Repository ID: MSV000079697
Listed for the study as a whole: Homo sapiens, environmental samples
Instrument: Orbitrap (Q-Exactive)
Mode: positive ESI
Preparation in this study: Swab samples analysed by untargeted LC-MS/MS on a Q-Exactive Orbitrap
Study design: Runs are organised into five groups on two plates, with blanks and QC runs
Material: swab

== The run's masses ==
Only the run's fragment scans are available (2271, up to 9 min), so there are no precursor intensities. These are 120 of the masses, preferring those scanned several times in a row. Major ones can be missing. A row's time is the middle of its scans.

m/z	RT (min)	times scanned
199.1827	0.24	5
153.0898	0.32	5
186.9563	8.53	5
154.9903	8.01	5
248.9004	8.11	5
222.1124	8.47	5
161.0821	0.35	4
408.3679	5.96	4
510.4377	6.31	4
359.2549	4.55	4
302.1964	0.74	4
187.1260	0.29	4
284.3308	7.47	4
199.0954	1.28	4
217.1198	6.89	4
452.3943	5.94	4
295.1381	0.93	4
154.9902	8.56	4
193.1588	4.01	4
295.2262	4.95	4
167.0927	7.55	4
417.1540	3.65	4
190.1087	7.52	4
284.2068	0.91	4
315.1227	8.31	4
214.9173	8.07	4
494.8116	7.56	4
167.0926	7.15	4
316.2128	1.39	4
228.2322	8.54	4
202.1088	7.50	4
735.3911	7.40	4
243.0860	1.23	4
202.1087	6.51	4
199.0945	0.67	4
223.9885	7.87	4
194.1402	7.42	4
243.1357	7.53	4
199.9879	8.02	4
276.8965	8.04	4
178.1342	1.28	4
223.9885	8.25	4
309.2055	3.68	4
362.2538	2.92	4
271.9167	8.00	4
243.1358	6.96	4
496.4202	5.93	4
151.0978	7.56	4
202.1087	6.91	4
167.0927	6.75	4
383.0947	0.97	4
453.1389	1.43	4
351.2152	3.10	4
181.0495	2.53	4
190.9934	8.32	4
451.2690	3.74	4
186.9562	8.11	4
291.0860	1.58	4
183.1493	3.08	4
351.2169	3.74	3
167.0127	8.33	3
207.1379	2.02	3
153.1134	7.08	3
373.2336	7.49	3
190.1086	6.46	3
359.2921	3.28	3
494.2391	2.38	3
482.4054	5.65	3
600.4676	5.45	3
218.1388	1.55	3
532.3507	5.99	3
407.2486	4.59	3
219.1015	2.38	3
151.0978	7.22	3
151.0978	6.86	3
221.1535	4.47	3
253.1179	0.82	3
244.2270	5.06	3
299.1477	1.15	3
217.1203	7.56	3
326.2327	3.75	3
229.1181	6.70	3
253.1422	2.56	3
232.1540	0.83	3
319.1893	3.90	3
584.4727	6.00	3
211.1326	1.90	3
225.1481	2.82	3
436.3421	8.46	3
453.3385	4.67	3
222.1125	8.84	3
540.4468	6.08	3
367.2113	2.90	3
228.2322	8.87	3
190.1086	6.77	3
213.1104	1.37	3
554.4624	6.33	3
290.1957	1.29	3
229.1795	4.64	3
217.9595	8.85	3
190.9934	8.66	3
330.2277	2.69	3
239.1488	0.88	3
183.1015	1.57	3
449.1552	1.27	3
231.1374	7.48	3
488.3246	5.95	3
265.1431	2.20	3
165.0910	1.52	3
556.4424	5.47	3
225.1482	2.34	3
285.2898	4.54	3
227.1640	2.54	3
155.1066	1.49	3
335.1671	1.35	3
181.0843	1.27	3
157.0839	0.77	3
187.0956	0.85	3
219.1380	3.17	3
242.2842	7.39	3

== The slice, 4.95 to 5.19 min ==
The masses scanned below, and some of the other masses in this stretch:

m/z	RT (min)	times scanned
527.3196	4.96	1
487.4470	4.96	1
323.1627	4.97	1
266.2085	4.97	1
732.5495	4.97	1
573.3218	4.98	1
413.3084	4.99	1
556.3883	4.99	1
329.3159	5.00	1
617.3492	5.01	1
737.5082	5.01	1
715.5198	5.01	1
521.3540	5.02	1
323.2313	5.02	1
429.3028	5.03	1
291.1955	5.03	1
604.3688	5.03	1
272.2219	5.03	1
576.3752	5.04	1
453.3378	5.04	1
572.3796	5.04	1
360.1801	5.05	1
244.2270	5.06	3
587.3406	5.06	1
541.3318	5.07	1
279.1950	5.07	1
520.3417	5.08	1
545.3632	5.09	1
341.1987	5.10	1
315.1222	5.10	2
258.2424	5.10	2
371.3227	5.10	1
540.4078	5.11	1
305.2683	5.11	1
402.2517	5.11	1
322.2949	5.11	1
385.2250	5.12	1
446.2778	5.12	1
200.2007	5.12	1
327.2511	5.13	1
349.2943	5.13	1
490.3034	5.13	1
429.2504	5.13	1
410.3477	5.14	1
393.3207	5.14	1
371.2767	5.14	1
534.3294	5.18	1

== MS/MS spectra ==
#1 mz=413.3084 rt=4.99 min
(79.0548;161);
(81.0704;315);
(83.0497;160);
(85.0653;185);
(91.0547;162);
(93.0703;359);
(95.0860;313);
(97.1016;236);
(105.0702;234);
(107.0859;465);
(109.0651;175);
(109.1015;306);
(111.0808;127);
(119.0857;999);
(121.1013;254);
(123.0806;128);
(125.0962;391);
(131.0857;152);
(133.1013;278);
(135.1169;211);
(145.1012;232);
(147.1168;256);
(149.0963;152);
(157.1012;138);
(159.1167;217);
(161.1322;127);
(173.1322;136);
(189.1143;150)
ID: Candidate ion formulas, none certain: C24H45O3S+, score 0.61. Low-mass fragments fit 125.0962 C8H13O+, 119.0857 C9H11+, 107.0859 C8H11+, 93.0703 C7H9+, 81.0704 C6H9+.

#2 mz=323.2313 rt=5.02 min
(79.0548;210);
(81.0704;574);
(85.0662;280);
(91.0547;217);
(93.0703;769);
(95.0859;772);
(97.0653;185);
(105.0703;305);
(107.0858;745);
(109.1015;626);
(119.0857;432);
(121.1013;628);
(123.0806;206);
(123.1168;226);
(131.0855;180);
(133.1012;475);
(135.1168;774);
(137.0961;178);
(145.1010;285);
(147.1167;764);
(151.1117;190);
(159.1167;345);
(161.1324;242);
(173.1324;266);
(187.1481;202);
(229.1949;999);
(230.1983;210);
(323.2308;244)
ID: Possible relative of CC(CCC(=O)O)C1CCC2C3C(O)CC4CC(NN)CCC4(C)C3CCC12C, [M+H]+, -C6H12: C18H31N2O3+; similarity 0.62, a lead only. Low-mass fragments fit 147.1167 C11H15+, 135.1168 C10H15+, 107.0858 C8H11+, 95.0859 C7H11+, 93.0703 C7H9+.

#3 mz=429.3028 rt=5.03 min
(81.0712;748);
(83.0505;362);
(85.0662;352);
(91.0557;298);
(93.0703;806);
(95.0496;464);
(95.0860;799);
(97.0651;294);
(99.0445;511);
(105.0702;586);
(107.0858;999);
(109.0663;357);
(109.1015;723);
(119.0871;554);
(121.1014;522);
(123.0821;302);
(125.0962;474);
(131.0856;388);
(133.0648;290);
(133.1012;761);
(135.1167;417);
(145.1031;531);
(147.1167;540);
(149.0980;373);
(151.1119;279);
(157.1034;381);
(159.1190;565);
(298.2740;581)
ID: Low-mass fragments fit 133.1012 C10H13+, 109.1015 C8H13+, 107.0858 C8H11+, 95.0860 C7H11+, 93.0703 C7H9+.

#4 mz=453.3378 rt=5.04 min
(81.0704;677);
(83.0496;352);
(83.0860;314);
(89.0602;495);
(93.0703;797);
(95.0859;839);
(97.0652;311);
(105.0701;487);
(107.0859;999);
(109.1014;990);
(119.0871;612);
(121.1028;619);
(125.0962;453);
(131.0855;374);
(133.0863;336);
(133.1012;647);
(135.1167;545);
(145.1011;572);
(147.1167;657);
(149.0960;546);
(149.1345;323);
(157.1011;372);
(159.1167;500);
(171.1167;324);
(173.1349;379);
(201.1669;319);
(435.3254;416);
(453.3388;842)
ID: The ion is C30H45O3+. A better scan would help confirm this. Estimated probability 0.94.

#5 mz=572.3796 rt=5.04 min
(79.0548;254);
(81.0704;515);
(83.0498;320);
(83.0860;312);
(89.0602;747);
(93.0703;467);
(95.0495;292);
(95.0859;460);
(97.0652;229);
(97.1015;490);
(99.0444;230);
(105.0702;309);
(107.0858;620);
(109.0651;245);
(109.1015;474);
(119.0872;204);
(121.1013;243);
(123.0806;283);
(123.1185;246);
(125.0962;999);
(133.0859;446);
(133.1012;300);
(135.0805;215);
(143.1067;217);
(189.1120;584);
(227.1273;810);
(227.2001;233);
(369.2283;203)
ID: Candidate ion formulas, none certain: C30H54NO9+, score 0.71. Low-mass fragments fit 125.0962 C8H13O+, 107.0858 C8H11+, 97.1015 C7H13+, 89.0602 C4H9O2+, 81.0704 C6H9+.

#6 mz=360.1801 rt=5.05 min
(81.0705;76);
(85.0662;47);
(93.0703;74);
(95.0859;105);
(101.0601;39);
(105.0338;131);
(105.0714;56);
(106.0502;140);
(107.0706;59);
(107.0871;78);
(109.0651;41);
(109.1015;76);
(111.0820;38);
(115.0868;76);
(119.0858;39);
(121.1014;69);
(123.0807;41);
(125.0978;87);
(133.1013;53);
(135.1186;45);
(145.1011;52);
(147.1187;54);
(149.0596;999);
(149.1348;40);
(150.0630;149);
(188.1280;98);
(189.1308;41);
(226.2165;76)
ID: Ion formula probably C20H26NO5+. A better scan would help confirm this. Estimated probability 0.73.

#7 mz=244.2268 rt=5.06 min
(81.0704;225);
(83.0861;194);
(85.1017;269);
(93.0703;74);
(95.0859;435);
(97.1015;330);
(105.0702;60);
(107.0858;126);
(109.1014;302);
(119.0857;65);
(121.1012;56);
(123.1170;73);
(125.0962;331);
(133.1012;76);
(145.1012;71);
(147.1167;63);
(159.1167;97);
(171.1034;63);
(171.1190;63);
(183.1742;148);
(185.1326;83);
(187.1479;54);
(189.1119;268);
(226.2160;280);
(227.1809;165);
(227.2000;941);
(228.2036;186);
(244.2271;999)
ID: [M+H]+ of C14H29NO2; a weak lead is N-lauroylethanolamine, CCCCCCCCCCCC(=O)NCCO or something close to it. Estimated probability 0.67.

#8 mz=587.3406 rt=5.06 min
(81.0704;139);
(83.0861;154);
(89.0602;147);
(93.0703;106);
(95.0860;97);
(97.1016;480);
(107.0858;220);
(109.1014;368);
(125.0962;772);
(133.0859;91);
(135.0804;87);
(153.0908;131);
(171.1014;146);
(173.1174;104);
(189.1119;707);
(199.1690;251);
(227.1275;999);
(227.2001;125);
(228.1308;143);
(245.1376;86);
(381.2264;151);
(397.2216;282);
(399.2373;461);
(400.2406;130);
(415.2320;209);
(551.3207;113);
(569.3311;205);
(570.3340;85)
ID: Ion formula probably C30H51O11+.

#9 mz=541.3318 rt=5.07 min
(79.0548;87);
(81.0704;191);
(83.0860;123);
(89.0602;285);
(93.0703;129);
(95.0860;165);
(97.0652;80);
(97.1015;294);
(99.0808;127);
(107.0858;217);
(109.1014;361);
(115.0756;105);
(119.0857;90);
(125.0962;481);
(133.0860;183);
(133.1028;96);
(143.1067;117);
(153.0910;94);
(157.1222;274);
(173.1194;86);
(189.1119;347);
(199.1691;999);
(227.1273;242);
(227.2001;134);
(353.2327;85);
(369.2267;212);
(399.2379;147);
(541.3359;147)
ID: Ion formula probably C27H50NaO9+. This spectrum alone may not be enough to confirm it. Estimated probability 0.61.
Chance of each structure for C27H50O9 [M+Na]+:
  8% CCCCCCCCC(CC(=O)O)OC(=O)CC(CCCCCCC)OC1OC(C)C(O)C(O)C1O (in silico)
  3% CCCCCCCC(CC(=O)OC)OC(=O)CC(CCCCCCC)OC1OC(C)C(O)C(O)C1O (in silico)
  89% none of these

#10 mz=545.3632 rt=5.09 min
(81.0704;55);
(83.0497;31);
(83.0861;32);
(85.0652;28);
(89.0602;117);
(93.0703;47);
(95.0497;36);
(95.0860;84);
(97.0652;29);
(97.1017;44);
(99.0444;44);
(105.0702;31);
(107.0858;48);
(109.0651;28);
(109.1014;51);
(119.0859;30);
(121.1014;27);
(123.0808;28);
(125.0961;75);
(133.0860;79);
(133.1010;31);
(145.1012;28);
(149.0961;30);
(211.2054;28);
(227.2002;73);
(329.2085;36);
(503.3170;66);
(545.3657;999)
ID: Losses from the precursor: C3H6 to 503.3170. Low-mass fragments fit 133.0860 C6H13O3+, 125.0961 C8H13O+, 95.0860 C7H11+, 89.0602 C4H9O2+, 81.0704 C6H9+.

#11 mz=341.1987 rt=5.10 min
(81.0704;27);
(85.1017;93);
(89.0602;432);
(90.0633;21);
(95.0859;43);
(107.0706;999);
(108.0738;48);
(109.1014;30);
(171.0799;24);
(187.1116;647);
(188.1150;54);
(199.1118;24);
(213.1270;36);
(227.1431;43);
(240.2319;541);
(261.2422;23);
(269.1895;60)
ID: Low-mass fragments fit 107.0706 C4H11O3+, 89.0602 C4H9O2+, 85.1017 C6H13+.

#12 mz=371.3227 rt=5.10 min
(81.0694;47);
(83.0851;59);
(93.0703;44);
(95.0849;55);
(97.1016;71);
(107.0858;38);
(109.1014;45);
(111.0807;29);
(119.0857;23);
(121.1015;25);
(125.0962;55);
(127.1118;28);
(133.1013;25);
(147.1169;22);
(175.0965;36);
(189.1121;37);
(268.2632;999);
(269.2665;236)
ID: Low-mass fragments fit 125.0962 C8H13O+, 97.1016 C7H13+, 83.0851 C6H11+.

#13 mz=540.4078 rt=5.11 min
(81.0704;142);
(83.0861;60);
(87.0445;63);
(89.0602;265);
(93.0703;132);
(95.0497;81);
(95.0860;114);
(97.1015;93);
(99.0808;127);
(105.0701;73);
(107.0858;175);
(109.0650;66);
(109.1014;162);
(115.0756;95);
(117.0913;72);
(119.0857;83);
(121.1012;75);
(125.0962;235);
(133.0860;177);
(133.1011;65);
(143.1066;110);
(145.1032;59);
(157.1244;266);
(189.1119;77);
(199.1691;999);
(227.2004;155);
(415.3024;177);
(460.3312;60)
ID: Ion formula probably C27H58NO9+. This ion alone may not settle the call. Estimated probability 0.59.

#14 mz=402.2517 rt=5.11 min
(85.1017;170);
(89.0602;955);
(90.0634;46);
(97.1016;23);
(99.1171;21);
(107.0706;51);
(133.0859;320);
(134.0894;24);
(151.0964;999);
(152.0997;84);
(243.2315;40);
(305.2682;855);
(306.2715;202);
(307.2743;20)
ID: Likely formula C17H36O7S ([M+NH4]+, ion C17H40NO7S+). Estimated probability 0.71.
Chance of each structure for C17H36O7S [M+NH4]+:
  38% 2-[2-(2-undecoxyethoxy)ethoxy]ethyl hydrogen sulfate, CCCCCCCCCCCOCCOCCOCCOS(=O)(=O)O
  62% none of these

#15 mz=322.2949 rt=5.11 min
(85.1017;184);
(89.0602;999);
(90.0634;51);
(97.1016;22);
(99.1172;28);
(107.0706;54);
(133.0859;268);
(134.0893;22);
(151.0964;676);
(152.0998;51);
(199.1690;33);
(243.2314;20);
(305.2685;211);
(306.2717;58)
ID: [M+NH4]+ of C17H36O4; a weak lead is 2-[2-(2-undecoxyethoxy)ethoxy]ethanol, CCCCCCCCCCCOCCOCCOCCO or something close to it. Estimated probability 0.69. Likely class: Organooxygen compounds.

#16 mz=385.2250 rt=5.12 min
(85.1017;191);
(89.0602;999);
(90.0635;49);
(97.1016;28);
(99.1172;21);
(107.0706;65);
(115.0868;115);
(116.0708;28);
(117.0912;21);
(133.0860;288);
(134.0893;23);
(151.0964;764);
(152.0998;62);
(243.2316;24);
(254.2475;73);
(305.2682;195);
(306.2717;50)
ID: Comes out with scan 14, and together they fit one molecule, C17H36O7S, as [M+NH4]+ there and [M+H]+ here. So this ion is probably C17H37O7S+.

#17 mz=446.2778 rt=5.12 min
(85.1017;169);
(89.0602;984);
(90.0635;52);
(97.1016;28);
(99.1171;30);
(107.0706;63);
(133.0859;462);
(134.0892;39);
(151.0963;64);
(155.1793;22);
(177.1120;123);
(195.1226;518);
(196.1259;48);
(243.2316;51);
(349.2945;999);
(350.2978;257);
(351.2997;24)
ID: [M+NH4]+ of C19H40O8S; a weak lead is CCCCCCCCCCCOCCOCCOCCOCCOS(=O)(=O)O or something close to it. Estimated probability 0.59. Likely class: Organic sulfuric acids and derivatives.

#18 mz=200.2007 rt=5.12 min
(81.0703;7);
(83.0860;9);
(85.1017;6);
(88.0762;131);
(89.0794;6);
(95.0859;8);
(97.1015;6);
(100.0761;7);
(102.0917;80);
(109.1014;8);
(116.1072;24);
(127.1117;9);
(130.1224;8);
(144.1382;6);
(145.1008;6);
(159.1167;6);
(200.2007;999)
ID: Likely Dodecanamide, CCCCCCCCCCCC(N)=O or a close isomer (C12H25NO, [M+H]+). Estimated probability 0.74.

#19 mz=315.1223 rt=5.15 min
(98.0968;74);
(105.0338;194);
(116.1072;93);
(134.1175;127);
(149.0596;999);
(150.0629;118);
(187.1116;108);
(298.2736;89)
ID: Likely Diethylene glycol dibenzoate, O=C(OCCOCCOC(=O)c1ccccc1)c1ccccc1 or a close isomer (C18H18O5, [M+H]+). Estimated probability 0.86.
Chance of each structure for C18H18O5 [M+H]+:
  41% Diethylene glycol dibenzoate, O=C(OCCOCCOC(=O)c1ccccc1)c1ccccc1
  59% none of these

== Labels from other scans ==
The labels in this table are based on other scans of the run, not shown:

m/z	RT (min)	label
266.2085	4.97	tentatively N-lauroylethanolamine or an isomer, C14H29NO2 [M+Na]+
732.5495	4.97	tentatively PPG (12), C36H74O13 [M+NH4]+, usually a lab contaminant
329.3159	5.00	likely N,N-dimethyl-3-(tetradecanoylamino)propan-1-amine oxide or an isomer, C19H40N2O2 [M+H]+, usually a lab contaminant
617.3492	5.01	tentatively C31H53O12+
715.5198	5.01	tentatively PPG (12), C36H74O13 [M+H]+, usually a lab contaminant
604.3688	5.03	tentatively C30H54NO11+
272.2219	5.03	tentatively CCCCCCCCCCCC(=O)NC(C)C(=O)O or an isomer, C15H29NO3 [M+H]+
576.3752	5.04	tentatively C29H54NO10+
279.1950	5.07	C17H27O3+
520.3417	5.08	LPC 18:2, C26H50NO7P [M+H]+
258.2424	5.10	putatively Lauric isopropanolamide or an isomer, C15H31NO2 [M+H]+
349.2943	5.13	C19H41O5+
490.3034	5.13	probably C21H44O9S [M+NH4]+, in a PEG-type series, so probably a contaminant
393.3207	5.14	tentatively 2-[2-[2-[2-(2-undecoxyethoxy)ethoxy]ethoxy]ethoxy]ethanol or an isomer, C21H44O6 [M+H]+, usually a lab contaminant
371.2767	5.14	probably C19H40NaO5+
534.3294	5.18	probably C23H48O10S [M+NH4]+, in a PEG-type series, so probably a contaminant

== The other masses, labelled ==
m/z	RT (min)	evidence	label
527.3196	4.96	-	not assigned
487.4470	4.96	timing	probably [2M+H]+ of the molecule that gives 266.2085 (tentatively N-lauroylethanolamine or an isomer)
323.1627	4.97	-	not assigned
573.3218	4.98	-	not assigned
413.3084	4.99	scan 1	not assigned
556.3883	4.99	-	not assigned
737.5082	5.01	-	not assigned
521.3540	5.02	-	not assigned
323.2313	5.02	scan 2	not assigned
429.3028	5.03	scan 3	not assigned
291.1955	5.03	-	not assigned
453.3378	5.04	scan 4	probably C30H45O3+
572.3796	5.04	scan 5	not assigned
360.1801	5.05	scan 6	tentatively C20H26NO5+
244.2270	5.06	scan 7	tentatively N-lauroylethanolamine or an isomer, C14H29NO2 [M+H]+
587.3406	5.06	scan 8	tentatively C30H51O11+
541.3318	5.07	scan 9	tentatively C27H50NaO9+
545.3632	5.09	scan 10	not assigned
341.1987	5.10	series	probably a PEG-type polymer or detergent, one of a series 44.026 Da apart in neutral mass
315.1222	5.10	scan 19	likely Diethylene glycol dibenzoate or an isomer, C18H18O5 [M+H]+, usually a lab contaminant
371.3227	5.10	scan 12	not assigned
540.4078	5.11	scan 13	tentatively C27H58NO9+
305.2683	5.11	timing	probably [M+H]+ of the molecule that gives 322.2949 (tentatively 2-[2-(2-undecoxyethoxy)ethoxy]ethanol or an isomer), usually a lab contaminant
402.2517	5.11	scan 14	probably C17H36O7S [M+NH4]+, in a PEG-type series, so probably a contaminant
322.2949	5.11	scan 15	tentatively 2-[2-(2-undecoxyethoxy)ethoxy]ethanol or an isomer, C17H36O4 [M+NH4]+, usually a lab contaminant
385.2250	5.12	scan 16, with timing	probably [M+H]+ of the molecule that gives 402.2517 (C17H36O7S), in a PEG-type series, so probably a contaminant
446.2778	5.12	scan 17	tentatively CCCCCCCCCCCOCCOCCOCCOCCOS(=O)(=O)O or an isomer, C19H40O8S [M+NH4]+, usually a lab contaminant
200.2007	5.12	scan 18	likely Dodecanamide or an isomer, C12H25NO [M+H]+, usually a lab contaminant
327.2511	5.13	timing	probably [M+Na]+ of the molecule that gives 322.2949 (tentatively 2-[2-(2-undecoxyethoxy)ethoxy]ethanol or an isomer), usually a lab contaminant
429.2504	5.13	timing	probably [M+H]+ of the molecule that gives 446.2778 (tentatively CCCCCCCCCCCOCCOCCOCCOCCOS(=O)(=O)O or an isomer), usually a lab contaminant
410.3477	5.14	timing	probably [M+NH4]+ of the molecule that gives 393.3207 (C21H44O6), usually a lab contaminant

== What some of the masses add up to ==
- At 4.97 min, 2 masses probably come from one molecule, tentatively N-lauroylethanolamine or an isomer (C14H29NO2): 266.2085 [M+Na]+ and 487.4470 [2M+H]+.
- At 5.11 min, 2 masses probably come from one molecule, C17H36O7S, in a PEG-type series, so probably a contaminant: 402.2517 [M+NH4]+ and 385.2250 [M+H]+.
- At 5.11 min, 3 masses probably come from one molecule, tentatively 2-[2-(2-undecoxyethoxy)ethoxy]ethanol or an isomer (C17H36O4), usually a lab contaminant: 322.2949 [M+NH4]+, 305.2683 [M+H]+ and 327.2511 [M+Na]+.
- At 5.12 min, 2 masses probably come from one molecule, tentatively CCCCCCCCCCCOCCOCCOCCOCCOS(=O)(=O)O or an isomer (C19H40O8S), usually a lab contaminant: 446.2778 [M+NH4]+ and 429.2504 [M+H]+.
- At 5.14 min, 2 masses probably come from one molecule, tentatively 2-[2-[2-[2-(2-undecoxyethoxy)ethoxy]ethoxy]ethoxy]ethanol or an isomer (C21H44O6), usually a lab contaminant: 393.3207 [M+H]+ and 410.3477 [M+NH4]+.